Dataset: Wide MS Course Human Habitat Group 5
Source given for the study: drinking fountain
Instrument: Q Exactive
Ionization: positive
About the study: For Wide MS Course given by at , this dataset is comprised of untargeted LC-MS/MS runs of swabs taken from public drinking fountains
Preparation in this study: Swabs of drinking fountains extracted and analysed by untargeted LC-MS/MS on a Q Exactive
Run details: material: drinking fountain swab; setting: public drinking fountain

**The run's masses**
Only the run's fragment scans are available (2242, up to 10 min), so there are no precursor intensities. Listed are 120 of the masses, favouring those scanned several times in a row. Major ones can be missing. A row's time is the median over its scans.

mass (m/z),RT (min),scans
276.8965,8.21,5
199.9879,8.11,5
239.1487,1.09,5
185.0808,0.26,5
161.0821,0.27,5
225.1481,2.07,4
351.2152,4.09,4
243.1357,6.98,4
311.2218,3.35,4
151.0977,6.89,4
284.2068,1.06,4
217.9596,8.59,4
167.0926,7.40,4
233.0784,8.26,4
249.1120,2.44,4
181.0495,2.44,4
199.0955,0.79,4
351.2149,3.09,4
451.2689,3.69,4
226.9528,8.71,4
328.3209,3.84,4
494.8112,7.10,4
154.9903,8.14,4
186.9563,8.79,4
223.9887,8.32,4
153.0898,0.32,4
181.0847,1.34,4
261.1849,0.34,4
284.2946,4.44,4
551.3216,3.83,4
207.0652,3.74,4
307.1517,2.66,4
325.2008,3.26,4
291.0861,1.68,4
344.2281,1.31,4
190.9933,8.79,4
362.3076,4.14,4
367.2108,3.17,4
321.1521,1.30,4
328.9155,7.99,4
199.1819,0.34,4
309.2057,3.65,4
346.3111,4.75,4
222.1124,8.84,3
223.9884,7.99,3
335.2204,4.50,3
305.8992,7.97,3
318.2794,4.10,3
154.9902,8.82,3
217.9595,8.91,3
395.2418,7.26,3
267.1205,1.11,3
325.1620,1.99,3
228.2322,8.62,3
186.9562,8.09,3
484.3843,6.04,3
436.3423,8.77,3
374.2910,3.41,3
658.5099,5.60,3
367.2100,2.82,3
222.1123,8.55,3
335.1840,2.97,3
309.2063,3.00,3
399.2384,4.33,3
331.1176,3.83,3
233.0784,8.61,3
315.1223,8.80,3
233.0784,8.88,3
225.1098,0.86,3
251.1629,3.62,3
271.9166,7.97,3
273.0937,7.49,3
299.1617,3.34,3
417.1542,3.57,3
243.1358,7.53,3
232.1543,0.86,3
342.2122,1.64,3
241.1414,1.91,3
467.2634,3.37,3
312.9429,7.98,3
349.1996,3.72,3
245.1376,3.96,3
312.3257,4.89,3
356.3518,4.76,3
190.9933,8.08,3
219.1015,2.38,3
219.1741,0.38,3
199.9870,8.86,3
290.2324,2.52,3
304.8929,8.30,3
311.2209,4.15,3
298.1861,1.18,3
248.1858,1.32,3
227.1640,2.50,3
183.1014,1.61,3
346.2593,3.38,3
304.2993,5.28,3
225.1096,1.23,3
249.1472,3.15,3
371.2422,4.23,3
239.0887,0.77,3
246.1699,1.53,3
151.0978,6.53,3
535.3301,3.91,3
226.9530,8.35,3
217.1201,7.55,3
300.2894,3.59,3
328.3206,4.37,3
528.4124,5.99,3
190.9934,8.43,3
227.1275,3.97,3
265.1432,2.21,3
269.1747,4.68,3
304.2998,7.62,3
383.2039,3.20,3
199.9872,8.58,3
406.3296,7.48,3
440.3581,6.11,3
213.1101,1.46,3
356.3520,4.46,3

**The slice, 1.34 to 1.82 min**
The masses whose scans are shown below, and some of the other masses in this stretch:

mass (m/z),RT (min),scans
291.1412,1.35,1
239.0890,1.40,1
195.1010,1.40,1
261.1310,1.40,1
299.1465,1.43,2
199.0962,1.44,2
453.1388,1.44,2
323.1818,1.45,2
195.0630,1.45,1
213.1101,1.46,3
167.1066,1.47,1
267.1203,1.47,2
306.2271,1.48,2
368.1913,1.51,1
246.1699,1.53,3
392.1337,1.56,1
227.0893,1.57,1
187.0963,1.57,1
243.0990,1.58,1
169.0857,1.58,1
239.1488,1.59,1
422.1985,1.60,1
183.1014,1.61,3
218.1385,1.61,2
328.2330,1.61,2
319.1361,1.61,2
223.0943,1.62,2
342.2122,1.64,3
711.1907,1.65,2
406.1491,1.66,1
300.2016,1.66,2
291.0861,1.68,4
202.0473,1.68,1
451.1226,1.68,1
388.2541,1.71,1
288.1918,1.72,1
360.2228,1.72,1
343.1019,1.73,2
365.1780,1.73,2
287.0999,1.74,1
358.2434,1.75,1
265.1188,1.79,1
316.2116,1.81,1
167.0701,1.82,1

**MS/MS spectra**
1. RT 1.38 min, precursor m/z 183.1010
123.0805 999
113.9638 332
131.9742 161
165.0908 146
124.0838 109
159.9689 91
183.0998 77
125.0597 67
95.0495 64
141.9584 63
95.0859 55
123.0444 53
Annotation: C10H15O3+; most likely C10H14O3 as [M+H]+. No structure assigned.

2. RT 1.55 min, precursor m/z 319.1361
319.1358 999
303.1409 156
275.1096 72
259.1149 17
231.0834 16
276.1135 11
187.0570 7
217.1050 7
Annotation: C12H24NaO8+; most likely C12H24O8 as [M+Na]+. No structure assigned.

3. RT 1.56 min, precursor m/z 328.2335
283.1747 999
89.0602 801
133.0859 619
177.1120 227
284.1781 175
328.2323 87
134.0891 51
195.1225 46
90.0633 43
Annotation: [M+NH4]+ of C14H30O7; best candidate, uncertain: CCOCCOCCOCCOCCOCCOCCO. Likely class: Organooxygen compounds.
Ranked candidates for C14H30O7 [M+NH4]+:
- CCOCCOCCOCCOCCOCCOCCO 62%
- something else 38%

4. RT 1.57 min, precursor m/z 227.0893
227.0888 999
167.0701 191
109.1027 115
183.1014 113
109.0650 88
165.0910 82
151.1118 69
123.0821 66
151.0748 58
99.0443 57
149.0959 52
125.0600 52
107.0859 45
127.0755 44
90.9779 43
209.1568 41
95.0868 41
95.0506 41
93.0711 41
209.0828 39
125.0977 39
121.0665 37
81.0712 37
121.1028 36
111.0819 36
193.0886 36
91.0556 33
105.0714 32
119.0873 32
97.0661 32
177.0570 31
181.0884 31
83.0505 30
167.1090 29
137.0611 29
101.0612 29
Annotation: Ion formula C9H16NaO5+; adduct and structure open. This ion alone may not settle the call.

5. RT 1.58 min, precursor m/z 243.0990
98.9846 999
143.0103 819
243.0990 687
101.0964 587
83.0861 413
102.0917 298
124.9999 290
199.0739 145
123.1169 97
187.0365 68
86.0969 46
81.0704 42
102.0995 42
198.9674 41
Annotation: [M+H]+ of C8H19O6P; best candidate, uncertain: 2-butoxyethyl 2-hydroxyethyl hydrogen phosphate, CCCCOCCOP(=O)(O)OCCO. Likely class: Organic phosphoric acids and derivatives.
Ranked candidates for C8H19O6P [M+H]+:
- 2-butoxyethyl 2-hydroxyethyl hydrogen phosphate, CCCCOCCOP(=O)(O)OCCO 63%
- something else 37%

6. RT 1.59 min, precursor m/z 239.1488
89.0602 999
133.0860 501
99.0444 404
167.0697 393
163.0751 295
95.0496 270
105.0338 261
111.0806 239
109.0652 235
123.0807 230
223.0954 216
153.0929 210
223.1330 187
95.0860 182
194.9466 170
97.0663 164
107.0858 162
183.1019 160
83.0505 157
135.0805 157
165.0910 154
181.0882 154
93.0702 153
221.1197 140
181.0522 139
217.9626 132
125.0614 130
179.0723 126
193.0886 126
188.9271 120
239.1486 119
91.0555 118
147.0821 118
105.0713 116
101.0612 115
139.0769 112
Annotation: Tentative composition C10H23O6+.

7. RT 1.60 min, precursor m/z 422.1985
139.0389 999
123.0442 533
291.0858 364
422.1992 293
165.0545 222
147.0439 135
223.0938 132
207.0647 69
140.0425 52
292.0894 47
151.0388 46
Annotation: Small ions: 139.0389 C7H7O3+, 123.0442 C7H7O2+.

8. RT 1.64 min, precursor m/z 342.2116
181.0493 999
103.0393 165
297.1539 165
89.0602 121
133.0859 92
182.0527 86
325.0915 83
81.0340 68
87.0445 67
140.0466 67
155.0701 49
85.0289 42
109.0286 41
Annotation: Tentative composition C14H32NO8+.

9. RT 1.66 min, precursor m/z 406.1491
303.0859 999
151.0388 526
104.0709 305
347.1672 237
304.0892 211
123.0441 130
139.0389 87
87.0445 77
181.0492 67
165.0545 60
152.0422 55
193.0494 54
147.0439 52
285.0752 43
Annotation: C20H24NO8+; most likely C20H23NO8 as [M+H]+. No structure assigned.
Ranked candidates for C20H23NO8 [M+H]+:
- O=C(O)CCCNCc1c(O)cc(O)c2c1OC(c1ccc(O)c(O)c1)C(O)C2 (in silico) 14%
- something else 86%

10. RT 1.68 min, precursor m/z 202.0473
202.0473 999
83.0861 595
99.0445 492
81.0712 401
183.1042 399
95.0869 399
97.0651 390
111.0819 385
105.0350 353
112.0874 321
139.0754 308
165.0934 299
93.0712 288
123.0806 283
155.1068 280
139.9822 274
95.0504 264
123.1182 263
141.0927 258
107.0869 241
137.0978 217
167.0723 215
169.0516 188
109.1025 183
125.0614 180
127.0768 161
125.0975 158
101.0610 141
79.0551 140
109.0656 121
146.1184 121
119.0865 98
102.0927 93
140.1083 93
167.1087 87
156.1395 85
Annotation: Small ions: 99.0445 C5H7O2+.

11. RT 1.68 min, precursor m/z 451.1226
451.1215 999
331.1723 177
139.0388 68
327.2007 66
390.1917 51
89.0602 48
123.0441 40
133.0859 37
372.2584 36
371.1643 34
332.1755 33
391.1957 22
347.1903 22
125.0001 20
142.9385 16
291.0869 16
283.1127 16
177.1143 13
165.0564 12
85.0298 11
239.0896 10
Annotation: Small ions: 139.0388 C7H7O3+, 133.0859 C6H13O3+, 123.0441 C7H7O2+, 89.0602 C4H9O2+. Possible markers: 133.0859 (polyethylene glycol unit), 89.0602 (polyethylene glycol unit).

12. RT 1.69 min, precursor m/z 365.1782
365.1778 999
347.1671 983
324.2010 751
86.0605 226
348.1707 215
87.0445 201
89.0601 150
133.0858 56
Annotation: Mass differences fit H2O to 347.1671. Small ions: 133.0858 C6H13O3+, 89.0601 C4H9O2+, 87.0445 C4H7O2+, 86.0605 C4H8NO+. Possible markers: 89.0601 (polyethylene glycol unit).

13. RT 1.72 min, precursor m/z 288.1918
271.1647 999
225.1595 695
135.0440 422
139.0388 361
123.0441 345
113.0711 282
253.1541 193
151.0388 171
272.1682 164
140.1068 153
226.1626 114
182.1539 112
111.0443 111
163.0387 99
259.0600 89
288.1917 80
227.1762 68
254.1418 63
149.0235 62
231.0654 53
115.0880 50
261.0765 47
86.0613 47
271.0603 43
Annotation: C13H26N3O4+; most likely C13H25N3O4 as [M+H]+. No structure assigned. Likely class: Carboxylic acids and derivatives.
Ranked candidates for C13H25N3O4 [M+H]+:
- Citrulline-C7:0, CCCCCCC(=O)NC(CCCNC(N)=O)C(=O)O (in silico) 10%
- something else 90%

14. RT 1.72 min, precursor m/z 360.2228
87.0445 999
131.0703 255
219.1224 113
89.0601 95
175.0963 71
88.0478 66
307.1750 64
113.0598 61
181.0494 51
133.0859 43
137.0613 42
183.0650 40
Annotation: Tentative composition C14H34NO9+.

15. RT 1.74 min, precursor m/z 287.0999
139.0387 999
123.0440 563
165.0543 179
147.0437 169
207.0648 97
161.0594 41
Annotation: Likely Phenylacetylglutamine, NC(=O)CCC(NC(=O)Cc1ccccc1)C(=O)O (C13H16N2O4, [M+Na]+). Likely class: Carboxylic acids and derivatives. This ion alone may not settle the call.

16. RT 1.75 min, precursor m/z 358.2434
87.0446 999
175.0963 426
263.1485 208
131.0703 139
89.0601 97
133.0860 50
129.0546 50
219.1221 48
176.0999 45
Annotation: Small ions: 133.0860 C6H13O3+, 131.0703 C6H11O3+, 129.0546 C6H9O3+, 89.0601 C4H9O2+, 87.0446 C4H7O2+.

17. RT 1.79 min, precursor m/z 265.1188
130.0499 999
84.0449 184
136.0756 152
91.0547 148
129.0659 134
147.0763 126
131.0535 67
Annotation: Comes out with scan 15, and the two masses fit one molecule, C13H16N2O4, as [M+Na]+ there and [M+H]+ here. Level 2: Phenylacetylglutamine | C13H16N2O4 | [M+H]+ | NC(=O)CCC(NC(=O)Cc1ccccc1)C(=O)O. Belongs to Organic acids and derivatives / Carboxylic acids and derivatives.

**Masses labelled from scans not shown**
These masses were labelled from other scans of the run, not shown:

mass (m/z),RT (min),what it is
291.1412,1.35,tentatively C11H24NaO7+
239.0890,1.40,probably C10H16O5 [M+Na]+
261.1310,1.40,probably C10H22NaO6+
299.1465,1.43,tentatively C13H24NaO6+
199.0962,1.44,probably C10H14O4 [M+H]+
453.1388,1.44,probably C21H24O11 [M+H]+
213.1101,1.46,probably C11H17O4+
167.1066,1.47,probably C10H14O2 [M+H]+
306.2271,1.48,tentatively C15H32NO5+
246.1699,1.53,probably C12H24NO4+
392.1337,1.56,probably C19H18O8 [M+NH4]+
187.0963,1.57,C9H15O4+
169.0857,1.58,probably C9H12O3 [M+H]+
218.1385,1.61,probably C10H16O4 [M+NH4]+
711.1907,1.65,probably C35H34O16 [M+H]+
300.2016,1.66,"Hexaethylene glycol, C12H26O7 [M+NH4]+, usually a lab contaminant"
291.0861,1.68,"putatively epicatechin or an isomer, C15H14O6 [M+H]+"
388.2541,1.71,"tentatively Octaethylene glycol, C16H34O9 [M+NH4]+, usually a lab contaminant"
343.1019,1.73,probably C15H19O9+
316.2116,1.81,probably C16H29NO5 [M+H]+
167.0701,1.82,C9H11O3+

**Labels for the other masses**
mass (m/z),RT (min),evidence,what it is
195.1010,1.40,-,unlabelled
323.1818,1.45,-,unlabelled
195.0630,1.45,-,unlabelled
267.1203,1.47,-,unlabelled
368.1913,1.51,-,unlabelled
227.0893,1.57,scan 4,probably C9H16NaO5+
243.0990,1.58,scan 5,"tentatively 2-butoxyethyl 2-hydroxyethyl hydrogen phosphate, C8H19O6P [M+H]+, usually a lab contaminant"
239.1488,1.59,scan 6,tentatively C10H23O6+
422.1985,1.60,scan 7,unlabelled
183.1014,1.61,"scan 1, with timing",probably [M+H-H2O]+ of the molecule that gives 218.1385 (C10H16O4)
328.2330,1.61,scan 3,"tentatively CCOCCOCCOCCOCCOCCOCCO, C14H30O7 [M+NH4]+, usually a lab contaminant"
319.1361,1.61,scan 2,probably C12H24O8 [M+Na]+
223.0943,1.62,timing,probably [M+Na]+ of the molecule that gives 218.1385 (C10H16O4)
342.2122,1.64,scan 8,"tentatively C14H32NO8+, in a PEG-type series, so probably a contaminant"
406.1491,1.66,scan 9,probably C20H23NO8 [M+H]+
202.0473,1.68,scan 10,unlabelled
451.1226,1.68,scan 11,unlabelled
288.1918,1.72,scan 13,probably C13H25N3O4 [M+H]+
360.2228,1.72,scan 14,tentatively C14H34NO9+
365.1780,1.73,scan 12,unlabelled
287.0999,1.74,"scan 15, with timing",probably [M+Na]+ of the molecule that gives 265.1188 (putatively Phenylacetylglutamine)
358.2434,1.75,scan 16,unlabelled
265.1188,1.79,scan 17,"putatively Phenylacetylglutamine, C13H16N2O4 [M+H]+"

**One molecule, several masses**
- At 1.61 min, 3 masses probably come from one molecule, C10H16O4: 218.1385 [M+NH4]+, 223.0943 [M+Na]+ and 183.1014 [M+H-H2O]+.
- At 1.79 min, 2 masses probably come from one molecule, putatively Phenylacetylglutamine (C13H16N2O4): 265.1188 [M+H]+ and 287.0999 [M+Na]+.